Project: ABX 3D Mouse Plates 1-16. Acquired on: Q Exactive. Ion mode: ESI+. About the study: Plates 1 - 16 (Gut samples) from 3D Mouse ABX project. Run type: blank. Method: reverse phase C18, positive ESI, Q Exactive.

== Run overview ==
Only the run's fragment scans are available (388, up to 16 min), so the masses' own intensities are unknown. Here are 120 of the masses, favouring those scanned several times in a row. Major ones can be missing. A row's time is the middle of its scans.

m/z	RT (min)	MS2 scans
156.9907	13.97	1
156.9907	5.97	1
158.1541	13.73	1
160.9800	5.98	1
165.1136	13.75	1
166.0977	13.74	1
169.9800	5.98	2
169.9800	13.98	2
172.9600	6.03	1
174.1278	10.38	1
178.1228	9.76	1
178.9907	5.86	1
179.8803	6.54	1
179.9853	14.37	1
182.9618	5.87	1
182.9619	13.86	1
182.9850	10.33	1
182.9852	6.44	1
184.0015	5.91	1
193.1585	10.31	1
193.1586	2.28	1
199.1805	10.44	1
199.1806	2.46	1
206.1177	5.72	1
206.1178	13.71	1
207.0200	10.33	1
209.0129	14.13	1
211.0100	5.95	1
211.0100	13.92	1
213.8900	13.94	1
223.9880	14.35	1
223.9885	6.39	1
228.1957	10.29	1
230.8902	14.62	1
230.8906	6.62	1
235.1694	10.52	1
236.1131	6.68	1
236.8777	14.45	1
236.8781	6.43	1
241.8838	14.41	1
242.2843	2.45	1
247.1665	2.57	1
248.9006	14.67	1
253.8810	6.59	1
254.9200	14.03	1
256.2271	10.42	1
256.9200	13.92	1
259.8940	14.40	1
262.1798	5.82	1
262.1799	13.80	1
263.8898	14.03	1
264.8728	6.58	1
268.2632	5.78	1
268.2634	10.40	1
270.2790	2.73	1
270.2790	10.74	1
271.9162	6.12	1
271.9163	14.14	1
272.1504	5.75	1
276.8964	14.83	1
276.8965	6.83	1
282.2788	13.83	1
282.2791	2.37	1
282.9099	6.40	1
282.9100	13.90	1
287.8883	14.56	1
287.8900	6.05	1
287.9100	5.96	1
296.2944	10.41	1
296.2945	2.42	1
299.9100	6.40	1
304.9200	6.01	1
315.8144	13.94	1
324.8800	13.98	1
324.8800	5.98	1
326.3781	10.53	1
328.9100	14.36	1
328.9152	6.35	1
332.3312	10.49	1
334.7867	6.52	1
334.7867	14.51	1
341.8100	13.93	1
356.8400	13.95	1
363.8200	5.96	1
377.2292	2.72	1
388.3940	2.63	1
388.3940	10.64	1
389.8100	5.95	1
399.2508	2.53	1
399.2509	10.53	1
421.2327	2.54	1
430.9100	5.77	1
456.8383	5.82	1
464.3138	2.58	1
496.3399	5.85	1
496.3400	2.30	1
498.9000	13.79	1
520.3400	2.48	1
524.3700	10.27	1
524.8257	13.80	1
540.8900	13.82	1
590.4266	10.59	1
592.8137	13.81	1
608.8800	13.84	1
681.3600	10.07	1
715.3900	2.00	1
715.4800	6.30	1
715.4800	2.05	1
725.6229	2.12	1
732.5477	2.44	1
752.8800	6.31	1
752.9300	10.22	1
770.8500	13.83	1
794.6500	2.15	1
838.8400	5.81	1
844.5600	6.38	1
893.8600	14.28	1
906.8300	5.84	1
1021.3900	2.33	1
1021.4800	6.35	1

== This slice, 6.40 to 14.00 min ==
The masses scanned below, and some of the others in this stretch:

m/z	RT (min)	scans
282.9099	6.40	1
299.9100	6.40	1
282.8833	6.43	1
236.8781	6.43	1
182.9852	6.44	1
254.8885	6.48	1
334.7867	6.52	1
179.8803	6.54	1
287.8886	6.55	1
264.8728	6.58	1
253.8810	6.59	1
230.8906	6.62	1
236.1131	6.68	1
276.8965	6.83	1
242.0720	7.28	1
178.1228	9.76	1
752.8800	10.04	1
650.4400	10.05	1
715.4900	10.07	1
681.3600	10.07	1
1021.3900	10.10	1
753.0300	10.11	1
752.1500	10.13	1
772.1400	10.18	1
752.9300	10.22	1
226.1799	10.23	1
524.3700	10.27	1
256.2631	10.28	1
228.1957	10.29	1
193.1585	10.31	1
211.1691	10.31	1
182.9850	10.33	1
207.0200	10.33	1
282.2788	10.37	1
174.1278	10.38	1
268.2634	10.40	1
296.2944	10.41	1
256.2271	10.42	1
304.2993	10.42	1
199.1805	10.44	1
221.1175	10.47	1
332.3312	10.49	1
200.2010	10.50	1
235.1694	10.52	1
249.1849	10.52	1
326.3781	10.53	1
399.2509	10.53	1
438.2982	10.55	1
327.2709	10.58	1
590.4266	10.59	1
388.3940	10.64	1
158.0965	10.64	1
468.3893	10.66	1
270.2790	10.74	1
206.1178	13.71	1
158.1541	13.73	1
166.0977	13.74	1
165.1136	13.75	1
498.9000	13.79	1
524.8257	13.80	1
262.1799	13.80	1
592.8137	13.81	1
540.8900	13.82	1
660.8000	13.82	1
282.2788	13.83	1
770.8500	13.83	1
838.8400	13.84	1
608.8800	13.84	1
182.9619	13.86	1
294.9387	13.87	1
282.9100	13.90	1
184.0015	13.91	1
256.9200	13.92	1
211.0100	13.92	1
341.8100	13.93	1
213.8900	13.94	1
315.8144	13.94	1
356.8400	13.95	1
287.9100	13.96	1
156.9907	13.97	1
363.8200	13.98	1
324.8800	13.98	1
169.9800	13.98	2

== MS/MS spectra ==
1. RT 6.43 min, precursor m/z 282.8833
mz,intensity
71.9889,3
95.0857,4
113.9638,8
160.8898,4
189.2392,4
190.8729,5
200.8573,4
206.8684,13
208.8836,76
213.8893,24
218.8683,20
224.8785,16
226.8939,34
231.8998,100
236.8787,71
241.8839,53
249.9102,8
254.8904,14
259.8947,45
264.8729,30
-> Likely inorganic or metal-containing ion. Confidence 0.80.

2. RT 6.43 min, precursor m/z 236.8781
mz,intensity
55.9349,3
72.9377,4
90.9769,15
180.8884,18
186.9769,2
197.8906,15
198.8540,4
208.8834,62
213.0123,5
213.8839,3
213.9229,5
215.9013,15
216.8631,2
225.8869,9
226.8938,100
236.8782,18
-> Likely inorganic or metal-containing ion. Confidence 0.80.

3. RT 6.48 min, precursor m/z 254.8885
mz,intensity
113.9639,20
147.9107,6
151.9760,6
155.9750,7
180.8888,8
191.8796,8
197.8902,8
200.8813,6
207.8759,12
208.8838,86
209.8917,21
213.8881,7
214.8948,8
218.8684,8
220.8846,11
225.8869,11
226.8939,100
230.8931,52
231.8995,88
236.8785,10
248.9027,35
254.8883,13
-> Likely inorganic or metal-containing ion. Confidence 0.80.

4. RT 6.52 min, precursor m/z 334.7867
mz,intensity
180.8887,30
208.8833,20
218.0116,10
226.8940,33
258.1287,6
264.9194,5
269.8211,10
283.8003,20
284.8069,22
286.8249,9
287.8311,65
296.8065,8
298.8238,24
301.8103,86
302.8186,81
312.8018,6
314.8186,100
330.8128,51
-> Likely inorganic or metal-containing ion. Confidence 0.80.

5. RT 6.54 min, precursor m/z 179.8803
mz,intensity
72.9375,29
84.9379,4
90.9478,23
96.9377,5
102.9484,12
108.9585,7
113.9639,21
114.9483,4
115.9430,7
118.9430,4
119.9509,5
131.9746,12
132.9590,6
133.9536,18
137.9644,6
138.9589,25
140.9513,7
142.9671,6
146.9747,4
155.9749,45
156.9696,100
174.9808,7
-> Likely inorganic or metal-containing ion. Confidence 0.80.

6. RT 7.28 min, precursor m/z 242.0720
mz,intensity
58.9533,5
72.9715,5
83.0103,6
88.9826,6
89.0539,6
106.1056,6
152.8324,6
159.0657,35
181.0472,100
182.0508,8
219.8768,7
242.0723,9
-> Likely triacetin, CC(=O)OCC(COC(C)=O)OC(C)=O (C9H14O6, [M+Na]+). What was isolated is the M+1 isotope of that ion. Confidence 0.84.

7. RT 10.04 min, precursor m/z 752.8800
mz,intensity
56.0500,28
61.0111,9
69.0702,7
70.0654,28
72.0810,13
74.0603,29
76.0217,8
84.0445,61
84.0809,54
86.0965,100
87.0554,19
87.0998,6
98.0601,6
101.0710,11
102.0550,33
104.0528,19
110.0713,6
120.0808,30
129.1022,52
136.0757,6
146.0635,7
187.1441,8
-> Small ions: 136.0757 C8H10NO+, 120.0808 C8H10N+, 110.0713 C5H8N3+, 102.0550 C4H8NO2+, 101.0710 C4H9N2O+, 98.0601 C5H8NO+, 87.0554 C3H7N2O+, 86.0965 C5H12N+, 84.0809 C5H10N+, 84.0445 C4H6NO+, 74.0603 C3H8NO+, 72.0810 C4H10N+, 70.0654 C4H8N+, 69.0702 C5H9+, 56.0500 C3H6N+. Often a marker: 120.0808 (phenylalanine immonium), 86.0965 (leucine or isoleucine immonium), 84.0809 (lysine or pipecolate immonium); isomers are possible. No formula scored well. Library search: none.

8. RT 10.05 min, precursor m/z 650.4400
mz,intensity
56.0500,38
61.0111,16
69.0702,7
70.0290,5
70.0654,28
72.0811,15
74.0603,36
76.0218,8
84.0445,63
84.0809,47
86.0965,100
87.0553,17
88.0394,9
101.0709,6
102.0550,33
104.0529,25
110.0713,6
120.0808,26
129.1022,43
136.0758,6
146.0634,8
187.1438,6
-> Small ions: 136.0758 C8H10NO+, 120.0808 C8H10N+, 110.0713 C5H8N3+, 102.0550 C4H8NO2+, 101.0709 C4H9N2O+, 88.0394 C3H6NO2+, 87.0553 C3H7N2O+, 86.0965 C5H12N+, 84.0809 C5H10N+, 84.0445 C4H6NO+, 74.0603 C3H8NO+, 72.0811 C4H10N+, 70.0654 C4H8N+, 70.0290 C3H4NO+, 69.0702 C5H9+, 56.0500 C3H6N+. Often a marker: 120.0808 (phenylalanine immonium), 86.0965 (leucine or isoleucine immonium), 84.0809 (lysine or pipecolate immonium); isomers are possible. No formula scored well. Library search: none.

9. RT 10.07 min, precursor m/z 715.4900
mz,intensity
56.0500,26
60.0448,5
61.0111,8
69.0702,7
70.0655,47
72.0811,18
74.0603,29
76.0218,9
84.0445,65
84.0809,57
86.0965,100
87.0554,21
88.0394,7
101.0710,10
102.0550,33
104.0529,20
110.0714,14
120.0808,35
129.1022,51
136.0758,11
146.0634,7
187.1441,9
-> Small ions: 136.0758 C8H10NO+, 129.1022 C6H13N2O+, 120.0808 C8H10N+, 110.0714 C5H8N3+, 102.0550 C4H8NO2+, 101.0710 C4H9N2O+, 88.0394 C3H6NO2+, 87.0554 C3H7N2O+, 86.0965 C5H12N+, 84.0809 C5H10N+, 84.0445 C4H6NO+, 74.0603 C3H8NO+, 72.0811 C4H10N+, 70.0655 C4H8N+, 69.0702 C5H9+, 60.0448 C2H6NO+, 56.0500 C3H6N+. Often a marker: 120.0808 (phenylalanine immonium), 86.0965 (leucine or isoleucine immonium), 84.0809 (lysine or pipecolate immonium); isomers are possible. No formula scored well. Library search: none.

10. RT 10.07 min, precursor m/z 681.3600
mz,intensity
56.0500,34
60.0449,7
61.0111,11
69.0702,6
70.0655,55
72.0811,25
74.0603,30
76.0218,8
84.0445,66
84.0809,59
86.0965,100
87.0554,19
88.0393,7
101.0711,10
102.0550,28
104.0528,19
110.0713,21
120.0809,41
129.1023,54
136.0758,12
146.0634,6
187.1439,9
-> Small ions: 136.0758 C8H10NO+, 129.1023 C6H13N2O+, 120.0809 C8H10N+, 110.0713 C5H8N3+, 102.0550 C4H8NO2+, 101.0711 C4H9N2O+, 88.0393 C3H6NO2+, 87.0554 C3H7N2O+, 86.0965 C5H12N+, 84.0809 C5H10N+, 84.0445 C4H6NO+, 74.0603 C3H8NO+, 72.0811 C4H10N+, 70.0655 C4H8N+, 69.0702 C5H9+, 60.0449 C2H6NO+, 56.0500 C3H6N+. Often a marker: 120.0809 (phenylalanine immonium), 110.0713 (histidine immonium), 86.0965 (leucine or isoleucine immonium); isomers are possible. No formula scored well. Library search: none.

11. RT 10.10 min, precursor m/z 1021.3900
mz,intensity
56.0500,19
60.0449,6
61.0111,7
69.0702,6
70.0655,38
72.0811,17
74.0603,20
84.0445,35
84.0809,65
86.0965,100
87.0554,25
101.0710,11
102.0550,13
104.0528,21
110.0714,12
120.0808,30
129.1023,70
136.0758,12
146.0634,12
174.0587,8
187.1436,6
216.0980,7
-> Small ions: 136.0758 C8H10NO+, 129.1023 C6H13N2O+, 120.0808 C8H10N+, 110.0714 C5H8N3+, 102.0550 C4H8NO2+, 101.0710 C4H9N2O+, 87.0554 C3H7N2O+, 86.0965 C5H12N+, 84.0809 C5H10N+, 84.0445 C4H6NO+, 74.0603 C3H8NO+, 72.0811 C4H10N+, 70.0655 C4H8N+, 69.0702 C5H9+, 60.0449 C2H6NO+, 56.0500 C3H6N+. Often a marker: 120.0808 (phenylalanine immonium), 86.0965 (leucine or isoleucine immonium), 84.0809 (lysine or pipecolate immonium); isomers are possible. No formula scored well. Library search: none.

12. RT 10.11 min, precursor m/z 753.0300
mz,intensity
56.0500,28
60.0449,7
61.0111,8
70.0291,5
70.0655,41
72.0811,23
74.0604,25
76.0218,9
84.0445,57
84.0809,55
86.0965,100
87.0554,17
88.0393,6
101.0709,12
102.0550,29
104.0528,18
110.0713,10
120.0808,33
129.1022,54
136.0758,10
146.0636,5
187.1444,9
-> Small ions: 136.0758 C8H10NO+, 129.1022 C6H13N2O+, 120.0808 C8H10N+, 110.0713 C5H8N3+, 102.0550 C4H8NO2+, 101.0709 C4H9N2O+, 88.0393 C3H6NO2+, 87.0554 C3H7N2O+, 86.0965 C5H12N+, 84.0809 C5H10N+, 84.0445 C4H6NO+, 74.0604 C3H8NO+, 72.0811 C4H10N+, 70.0655 C4H8N+, 70.0291 C3H4NO+, 60.0449 C2H6NO+, 56.0500 C3H6N+. Often a marker: 120.0808 (phenylalanine immonium), 86.0965 (leucine or isoleucine immonium), 84.0809 (lysine or pipecolate immonium); isomers are possible. No formula scored well. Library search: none.

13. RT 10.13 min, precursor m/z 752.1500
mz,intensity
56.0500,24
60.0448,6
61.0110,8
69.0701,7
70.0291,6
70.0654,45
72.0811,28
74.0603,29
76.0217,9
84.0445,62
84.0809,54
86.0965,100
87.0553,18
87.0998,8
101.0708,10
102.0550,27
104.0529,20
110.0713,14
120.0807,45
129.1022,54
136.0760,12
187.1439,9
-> Formula only (level 4): ion C20H38N3O25S+; adduct uncertain.
Peak formulas, by exact mass: 56.0500 C3H6N+ | 60.0448 C2H6NO+ | 61.0110 C2H5S+ | 69.0701 C5H9+ | 70.0291 C3H4NO+ | 70.0654 C4H8N+ | 72.0811 C4H10N+ | 74.0603 C3H8NO+ | 76.0217 C2H6NS+ | 84.0445 C4H6NO+ | 84.0809 C5H10N+ | 86.0965 C5H12N+ | 87.0553 C3H7N2O+ | 101.0708 C4H9N2O+ | 102.0550 C4H8NO2+ | 104.0529 C4H10NS+ | 110.0713 C5H8N3+ | 120.0807 C8H10N+ | 129.1022 C6H13N2O+ | 136.0760 C8H10NO+ | 187.1439 C9H19N2O2+

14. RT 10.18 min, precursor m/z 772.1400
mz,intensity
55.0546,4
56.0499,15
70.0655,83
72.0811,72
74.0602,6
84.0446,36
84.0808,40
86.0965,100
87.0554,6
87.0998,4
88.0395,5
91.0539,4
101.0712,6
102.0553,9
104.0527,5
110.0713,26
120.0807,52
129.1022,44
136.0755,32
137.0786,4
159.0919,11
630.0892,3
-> Small ions: 159.0919 C10H11N2+, 129.1022 C6H13N2O+, 120.0807 C8H10N+, 110.0713 C5H8N3+, 102.0553 C4H8NO2+, 101.0712 C4H9N2O+, 87.0554 C3H7N2O+, 86.0965 C5H12N+, 84.0808 C5H10N+, 84.0446 C4H6NO+, 74.0602 C3H8NO+, 72.0811 C4H10N+, 70.0655 C4H8N+, 56.0499 C3H6N+. Often a marker: 120.0807 (phenylalanine immonium), 110.0713 (histidine immonium), 86.0965 (leucine or isoleucine immonium); isomers are possible. No formula scored well. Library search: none.

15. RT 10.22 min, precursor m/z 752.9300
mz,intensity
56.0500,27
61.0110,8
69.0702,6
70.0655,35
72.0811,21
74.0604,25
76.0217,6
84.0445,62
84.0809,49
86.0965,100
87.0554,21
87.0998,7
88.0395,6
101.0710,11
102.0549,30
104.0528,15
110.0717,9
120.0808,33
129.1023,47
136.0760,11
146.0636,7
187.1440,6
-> Small ions: 136.0760 C8H10NO+, 129.1023 C6H13N2O+, 120.0808 C8H10N+, 102.0549 C4H8NO2+, 101.0710 C4H9N2O+, 88.0395 C3H6NO2+, 87.0554 C3H7N2O+, 86.0965 C5H12N+, 84.0809 C5H10N+, 84.0445 C4H6NO+, 74.0604 C3H8NO+, 72.0811 C4H10N+, 70.0655 C4H8N+, 69.0702 C5H9+, 56.0500 C3H6N+. Often a marker: 120.0808 (phenylalanine immonium), 86.0965 (leucine or isoleucine immonium), 84.0809 (lysine or pipecolate immonium); isomers are possible. No formula scored well. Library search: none.

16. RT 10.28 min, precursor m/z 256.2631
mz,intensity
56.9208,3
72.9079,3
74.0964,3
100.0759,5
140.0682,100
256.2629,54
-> Best ion formula, uncertain: C16H34NO+. Another ion of the same compound would help confirm this. Some main peaks are unassigned, so the spectrum may be mixed.

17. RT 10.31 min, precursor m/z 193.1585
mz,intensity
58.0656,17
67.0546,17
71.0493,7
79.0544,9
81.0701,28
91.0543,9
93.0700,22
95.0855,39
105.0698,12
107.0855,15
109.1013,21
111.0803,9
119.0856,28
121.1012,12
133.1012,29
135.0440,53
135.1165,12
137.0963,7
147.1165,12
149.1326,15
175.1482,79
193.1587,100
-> The ion is C13H21O+. May be an in-source fragment. Confidence 1.00.
Peak formulas, by exact mass: 67.0546 C5H7+ (loss of C8H14O) | 71.0493 C4H7O+ (loss of C9H14) | 79.0544 C6H7+ (loss of C7H14O) | 81.0701 C6H9+ (loss of C7H12O) | 91.0543 C7H7+ (loss of C6H14O) | 93.0700 C7H9+ (loss of C6H12O) | 95.0855 C7H11+ (loss of C6H10O) | 105.0698 C8H9+ (loss of C5H12O) | 107.0855 C8H11+ (loss of C5H10O) | 109.1013 C8H13+ (loss of C5H8O) | 111.0803 C7H11O+ (loss of C6H10) | 119.0856 C9H11+ (loss of C4H10O) | 121.1012 C9H13+ (loss of C4H8O) | 133.1012 C10H13+ (loss of C3H8O) | 135.1165 C10H15+ (loss of C3H6O) | 137.0963 C9H13O+ (loss of C4H8) | 147.1165 C11H15+ (loss of C2H6O) | 149.1326 C11H17+ (loss of C2H4O) | 175.1482 C13H19+ (loss of H2O) | 193.1587 C13H21O+ (precursor)

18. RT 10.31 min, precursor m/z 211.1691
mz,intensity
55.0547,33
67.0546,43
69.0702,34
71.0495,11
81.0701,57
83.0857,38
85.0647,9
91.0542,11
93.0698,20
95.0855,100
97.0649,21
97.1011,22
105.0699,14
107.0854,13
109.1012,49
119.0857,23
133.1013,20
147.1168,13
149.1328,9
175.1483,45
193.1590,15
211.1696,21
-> Likely the lipid FA 13:1;O (C13H24O3, [M+H-H2O]+). Confidence 0.74.
Peak formulas, by exact mass: 55.0547 C4H7+ (loss of C9H16O2) | 67.0546 C5H7+ (loss of C8H16O2) | 69.0702 C5H9+ (loss of C8H14O2) | 71.0495 C4H7O+ (loss of C9H16O) | 81.0701 C6H9+ (loss of C7H14O2) | 83.0857 C6H11+ (loss of C7H12O2) | 85.0647 C5H9O+ (loss of C8H14O) | 91.0542 C7H7+ | 93.0698 C7H9+ (loss of C6H14O2) | 95.0855 C7H11+ (loss of C6H12O2) | 97.0649 C6H9O+ (loss of C7H14O) | 97.1011 C7H13+ (loss of C6H10O2) | 105.0699 C8H9+ | 107.0854 C8H11+ (loss of C5H12O2) | 109.1012 C8H13+ (loss of C5H10O2) | 133.1013 C10H13+ | 147.1168 C11H15+ | 149.1328 C11H17+ (loss of C2H6O2) | 175.1483 C13H19+ (loss of 2 H2O) | 193.1590 C13H21O+ (loss of H2O) | 211.1696 C13H23O2+ (precursor)

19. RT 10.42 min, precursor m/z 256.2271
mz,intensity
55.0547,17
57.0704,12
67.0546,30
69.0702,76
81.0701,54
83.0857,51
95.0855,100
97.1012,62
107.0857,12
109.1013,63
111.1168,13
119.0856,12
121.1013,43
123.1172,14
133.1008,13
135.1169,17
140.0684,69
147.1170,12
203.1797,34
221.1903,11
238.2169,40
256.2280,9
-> The ion is C15H30NO2+. Confidence 1.00.
Peak formulas, by exact mass: 55.0547 C4H7+ | 57.0704 C4H9+ (loss of C11H21NO2) | 67.0546 C5H7+ (loss of C10H23NO2) | 69.0702 C5H9+ (loss of C10H21NO2) | 81.0701 C6H9+ (loss of C9H21NO2) | 83.0857 C6H11+ (loss of C9H19NO2) | 95.0855 C7H11+ (loss of C8H19NO2) | 97.1012 C7H13+ (loss of C8H17NO2) | 107.0857 C8H11+ | 109.1013 C8H13+ (loss of C7H17NO2) | 111.1168 C8H15+ (loss of C7H15NO2) | 119.0856 C9H11+ | 121.1013 C9H13+ | 123.1172 C9H15+ (loss of C6H15NO2) | 133.1008 C10H13+ | 135.1169 C10H15+ | 203.1797 C15H23+ (loss of 2 H2O + NH3) | 221.1903 C15H25O+ (loss of H2O + NH3) | 238.2169 C15H28NO+ (loss of H2O) | 256.2280 C15H30NO2+ (precursor)

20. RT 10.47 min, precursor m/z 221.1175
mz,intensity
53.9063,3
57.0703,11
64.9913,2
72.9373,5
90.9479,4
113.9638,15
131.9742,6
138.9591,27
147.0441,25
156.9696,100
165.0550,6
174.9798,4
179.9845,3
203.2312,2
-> Ion C13H17O3+, likely [M+H]+ of C13H16O3; structure open. Some main peaks are unassigned, so the spectrum may be mixed.

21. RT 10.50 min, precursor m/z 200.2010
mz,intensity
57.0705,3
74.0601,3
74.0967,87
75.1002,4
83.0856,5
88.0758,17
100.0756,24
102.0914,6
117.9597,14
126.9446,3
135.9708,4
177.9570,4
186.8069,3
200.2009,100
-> Ion C12H26NO+, likely [M+H]+ of C12H25NO; structure open. Confidence 0.97.
Structure candidates for C12H25NO [M+H]+, most likely first: N,N-diethyloctanamide, CCCCCCCC(=O)N(CC)CC (0.23) | Dodecanamide, CCCCCCCCCCCC(N)=O (0.04) | none of these (0.73)
Peak formulas, by exact mass: 74.0967 C4H12N+ (loss of C8H14O) | 83.0856 C6H11+ (loss of C6H15NO) | 88.0758 C4H10NO+ (loss of C8H16) | 100.0756 C5H10NO+ (loss of C7H16) | 102.0914 C5H12NO+ (loss of C7H14) | 200.2009 C12H26NO+ (precursor)

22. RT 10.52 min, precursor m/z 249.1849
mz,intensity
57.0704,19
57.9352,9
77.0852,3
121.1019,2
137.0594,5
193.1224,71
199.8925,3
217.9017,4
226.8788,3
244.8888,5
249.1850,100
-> Likely 3',5'-Bis(tert-butyl)-4'-hydroxyacetophenone, CC(=O)c1cc(C(C)(C)C)c(O)c(C(C)(C)C)c1 or a close isomer (C16H24O2, [M+H]+). Confidence 0.70.
Structure candidates for C16H24O2 [M+H]+, most likely first: 3',5'-Bis(tert-butyl)-4'-hydroxyacetophenone, CC(=O)c1cc(C(C)(C)C)c(O)c(C(C)(C)C)c1 (0.37) | 1-(3,5-ditert-butyl-2-hydroxyphenyl)ethanone, CC(=O)c1cc(C(C)(C)C)cc(C(C)(C)C)c1O (0.03) | 7-tert-butyl-2,2,8-trimethyl-3,4-dihydrochromen-6-ol, Cc1c2c(cc(O)c1C(C)(C)C)CCC(C)(C)O2 (0.03) | none of these (0.57)
Peak formulas, by exact mass: 57.0704 C4H9+ (loss of C12H16O2) | 137.0594 C8H9O2+ (loss of C8H16) | 193.1224 C12H17O2+ (loss of C4H8) | 249.1850 C16H25O2+ (precursor)

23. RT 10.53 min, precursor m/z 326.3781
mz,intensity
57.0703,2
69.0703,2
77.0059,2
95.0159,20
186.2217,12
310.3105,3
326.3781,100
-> The ion is C22H48N+.

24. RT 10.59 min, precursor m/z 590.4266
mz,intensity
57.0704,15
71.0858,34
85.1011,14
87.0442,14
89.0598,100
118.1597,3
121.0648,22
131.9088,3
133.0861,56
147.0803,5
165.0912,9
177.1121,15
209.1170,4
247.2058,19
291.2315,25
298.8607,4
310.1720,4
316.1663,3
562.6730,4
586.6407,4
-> Tentatively CCCCCCCCCc1ccc(OCCOCCOCCOCCOCCOCCOCCOCCO)cc1 or a related isomer (C31H56O9, [M+NH4]+). Confidence 0.53.
Structure candidates for C31H56O9 [M+NH4]+, most likely first: CCCCCCCCCc1ccc(OCCOCCOCCOCCOCCOCCOCCOCCO)cc1 (0.25) | CCCCCCC(C)(C)c1ccc(OCCOCCOCCOCCOCCOCCOCCOCCO)cc1 (0.07) | CCC(C)CCC(CC)c1ccc(OCCOCCOCCOCCOCCOCCOCCOCCO)cc1 (0.03) | none of these (0.65)
Peak formulas, by exact mass: 57.0704 C4H9+ | 71.0858 C5H11+ | 85.1011 C6H13+ | 87.0442 C4H7O2+ | 121.0648 C8H9O+ | 147.0803 C10H11O+ | 165.0912 C10H13O2+ | 247.2058 C17H27O+ | 291.2315 C19H31O2+

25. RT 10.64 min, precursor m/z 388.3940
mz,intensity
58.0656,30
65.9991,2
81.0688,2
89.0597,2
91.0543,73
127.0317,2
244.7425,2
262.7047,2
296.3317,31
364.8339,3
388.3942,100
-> Likely N-Benzyldimethylstearyl ammonium, CCCCCCCCCCCCCCCCCC[N+](C)(C)Cc1ccccc1 or a close isomer (C27H50N, [M]+). Confidence 0.81.
Peak formulas, by exact mass: 58.0656 C3H8N+ | 91.0543 C7H7+ | 296.3317 C20H42N+ (loss of C7H8) | 388.3942 C27H50N+ (precursor)

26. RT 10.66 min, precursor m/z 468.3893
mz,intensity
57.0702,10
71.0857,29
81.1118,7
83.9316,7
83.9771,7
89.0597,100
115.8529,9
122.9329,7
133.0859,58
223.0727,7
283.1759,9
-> Tentatively Hexaethylene glycol monododecyl ether, CCCCCCCCCCCCOCCOCCOCCOCCOCCOCCO or a related isomer (C24H50O7, [M+NH4]+). Confidence 0.57.
Peak formulas, by exact mass: 57.0702 C4H9+ | 71.0857 C5H11+ | 283.1759 C12H27O7+ (loss of C12H27N)

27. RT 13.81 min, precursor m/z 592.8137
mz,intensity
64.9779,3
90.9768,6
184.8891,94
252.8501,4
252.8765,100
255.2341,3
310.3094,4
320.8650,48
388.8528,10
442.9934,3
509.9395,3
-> Likely inorganic or metal-containing ion. Confidence 0.80.

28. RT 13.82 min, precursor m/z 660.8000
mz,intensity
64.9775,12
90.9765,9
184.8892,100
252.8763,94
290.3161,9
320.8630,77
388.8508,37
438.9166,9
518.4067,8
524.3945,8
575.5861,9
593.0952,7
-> Likely inorganic or metal-containing ion. Confidence 0.80.

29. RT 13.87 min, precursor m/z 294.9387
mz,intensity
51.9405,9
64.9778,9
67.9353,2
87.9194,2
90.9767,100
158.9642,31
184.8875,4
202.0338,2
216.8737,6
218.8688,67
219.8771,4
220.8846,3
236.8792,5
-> Likely salt cluster ion. Confidence 0.80.

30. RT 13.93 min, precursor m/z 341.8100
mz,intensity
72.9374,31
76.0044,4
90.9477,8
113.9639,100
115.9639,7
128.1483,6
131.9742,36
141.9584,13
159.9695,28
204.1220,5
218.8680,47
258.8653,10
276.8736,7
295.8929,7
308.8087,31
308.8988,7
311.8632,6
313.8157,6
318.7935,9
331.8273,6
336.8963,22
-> Likely inorganic or metal-containing ion. Confidence 0.80.

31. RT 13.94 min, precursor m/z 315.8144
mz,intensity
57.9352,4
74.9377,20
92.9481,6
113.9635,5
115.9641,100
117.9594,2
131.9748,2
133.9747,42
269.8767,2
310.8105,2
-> Likely inorganic or metal-containing ion. Confidence 0.80.

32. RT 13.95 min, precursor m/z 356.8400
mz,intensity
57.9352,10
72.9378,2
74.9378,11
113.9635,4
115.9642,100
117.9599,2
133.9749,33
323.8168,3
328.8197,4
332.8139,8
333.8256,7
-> Likely inorganic or metal-containing ion. Confidence 0.80.

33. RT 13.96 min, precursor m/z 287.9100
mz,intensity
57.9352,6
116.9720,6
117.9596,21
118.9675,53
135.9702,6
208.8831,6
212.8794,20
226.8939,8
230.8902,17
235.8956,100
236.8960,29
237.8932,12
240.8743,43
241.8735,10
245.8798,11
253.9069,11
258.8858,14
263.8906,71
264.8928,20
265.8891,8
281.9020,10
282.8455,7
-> Likely inorganic or metal-containing ion. Confidence 0.80.

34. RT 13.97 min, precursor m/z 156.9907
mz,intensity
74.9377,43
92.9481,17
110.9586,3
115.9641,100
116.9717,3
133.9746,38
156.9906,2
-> Likely inorganic or metal-containing ion. Confidence 0.80.

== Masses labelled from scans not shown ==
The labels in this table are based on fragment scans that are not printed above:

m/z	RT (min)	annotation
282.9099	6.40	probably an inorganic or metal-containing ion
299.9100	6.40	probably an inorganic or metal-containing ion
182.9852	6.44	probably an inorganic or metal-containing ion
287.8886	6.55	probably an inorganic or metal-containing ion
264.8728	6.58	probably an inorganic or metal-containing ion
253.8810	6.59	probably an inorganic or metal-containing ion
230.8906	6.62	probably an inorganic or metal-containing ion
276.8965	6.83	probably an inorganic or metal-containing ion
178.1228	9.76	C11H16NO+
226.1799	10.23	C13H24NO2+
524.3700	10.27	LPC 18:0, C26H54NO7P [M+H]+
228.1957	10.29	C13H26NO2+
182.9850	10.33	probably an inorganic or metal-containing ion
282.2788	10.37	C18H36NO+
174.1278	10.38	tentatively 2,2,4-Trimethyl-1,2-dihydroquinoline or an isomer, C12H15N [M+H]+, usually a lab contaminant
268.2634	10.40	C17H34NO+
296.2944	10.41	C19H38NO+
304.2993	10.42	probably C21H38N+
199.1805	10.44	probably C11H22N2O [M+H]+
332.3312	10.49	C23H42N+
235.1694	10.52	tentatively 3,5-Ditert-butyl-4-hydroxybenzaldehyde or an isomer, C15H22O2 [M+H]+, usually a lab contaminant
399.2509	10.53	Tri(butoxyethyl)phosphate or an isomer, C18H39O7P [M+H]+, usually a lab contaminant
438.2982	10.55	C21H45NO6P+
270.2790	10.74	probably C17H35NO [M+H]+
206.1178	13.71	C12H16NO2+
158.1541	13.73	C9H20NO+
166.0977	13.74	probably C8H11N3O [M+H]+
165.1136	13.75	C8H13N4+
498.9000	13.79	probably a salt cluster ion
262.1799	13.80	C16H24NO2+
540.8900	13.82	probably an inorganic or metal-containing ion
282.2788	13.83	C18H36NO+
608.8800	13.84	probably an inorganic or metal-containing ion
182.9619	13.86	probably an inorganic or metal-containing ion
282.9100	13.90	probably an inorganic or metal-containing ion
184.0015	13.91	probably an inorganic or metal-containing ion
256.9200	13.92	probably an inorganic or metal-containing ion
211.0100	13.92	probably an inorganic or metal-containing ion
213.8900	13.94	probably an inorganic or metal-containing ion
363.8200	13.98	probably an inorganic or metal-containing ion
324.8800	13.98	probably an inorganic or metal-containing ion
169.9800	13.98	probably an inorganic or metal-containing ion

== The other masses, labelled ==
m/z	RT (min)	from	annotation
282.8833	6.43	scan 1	probably an inorganic or metal-containing ion
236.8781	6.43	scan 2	probably an inorganic or metal-containing ion
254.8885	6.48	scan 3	probably an inorganic or metal-containing ion
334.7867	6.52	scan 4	probably an inorganic or metal-containing ion
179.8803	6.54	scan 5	probably an inorganic or metal-containing ion
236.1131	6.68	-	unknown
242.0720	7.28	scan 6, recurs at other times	perhaps an isotope peak of C9H14NaO6+ (perhaps background, or a peak's tail)
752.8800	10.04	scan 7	unknown
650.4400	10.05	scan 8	unknown
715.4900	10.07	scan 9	unknown
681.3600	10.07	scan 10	unknown
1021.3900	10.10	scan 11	unknown
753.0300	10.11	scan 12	unknown
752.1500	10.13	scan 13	C20H38N3O25S+
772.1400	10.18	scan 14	unknown
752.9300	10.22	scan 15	unknown
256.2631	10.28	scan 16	tentatively C16H34NO+ (the spectrum may be mixed)
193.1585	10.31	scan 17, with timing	probably [M+H-2H2O]+ of the molecule that gives 211.1691 (likely FA 13:1;O)
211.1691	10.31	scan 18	likely FA 13:1;O, C13H24O3 [M+H-H2O]+
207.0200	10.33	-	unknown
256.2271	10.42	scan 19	C15H30NO2+
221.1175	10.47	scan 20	probably C13H16O3 [M+H]+ (the spectrum may be mixed)
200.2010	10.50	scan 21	probably C12H25NO [M+H]+
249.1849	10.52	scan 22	likely 3',5'-Bis(tert-butyl)-4'-hydroxyacetophenone or an isomer, C16H24O2 [M+H]+, usually a lab contaminant
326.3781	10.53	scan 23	probably C22H48N+
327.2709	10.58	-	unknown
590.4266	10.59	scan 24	tentatively CCCCCCCCCc1ccc(OCCOCCOCCOCCOCCOCCOCCOCCO)cc1 or an isomer, C31H56O9 [M+NH4]+, usually a lab contaminant
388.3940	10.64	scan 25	likely N-Benzyldimethylstearyl ammonium or an isomer, C27H50N [M]+, usually a lab contaminant
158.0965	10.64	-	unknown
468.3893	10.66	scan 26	tentatively Hexaethylene glycol monododecyl ether or an isomer, C24H50O7 [M+NH4]+, usually a lab contaminant
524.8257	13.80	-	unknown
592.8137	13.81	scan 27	probably an inorganic or metal-containing ion
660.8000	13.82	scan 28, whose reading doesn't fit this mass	unknown
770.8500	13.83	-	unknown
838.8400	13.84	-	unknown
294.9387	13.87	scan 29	probably a salt cluster ion
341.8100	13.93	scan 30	probably an inorganic or metal-containing ion
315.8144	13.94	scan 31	probably an inorganic or metal-containing ion
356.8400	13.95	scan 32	probably an inorganic or metal-containing ion
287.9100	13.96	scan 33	probably an inorganic or metal-containing ion
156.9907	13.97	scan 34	probably an inorganic or metal-containing ion

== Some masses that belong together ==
- At 10.31 min, 2 masses probably come from one molecule, likely FA 13:1;O (C13H24O3): 211.1691 [M+H-H2O]+ and 193.1585 [M+H-2H2O]+.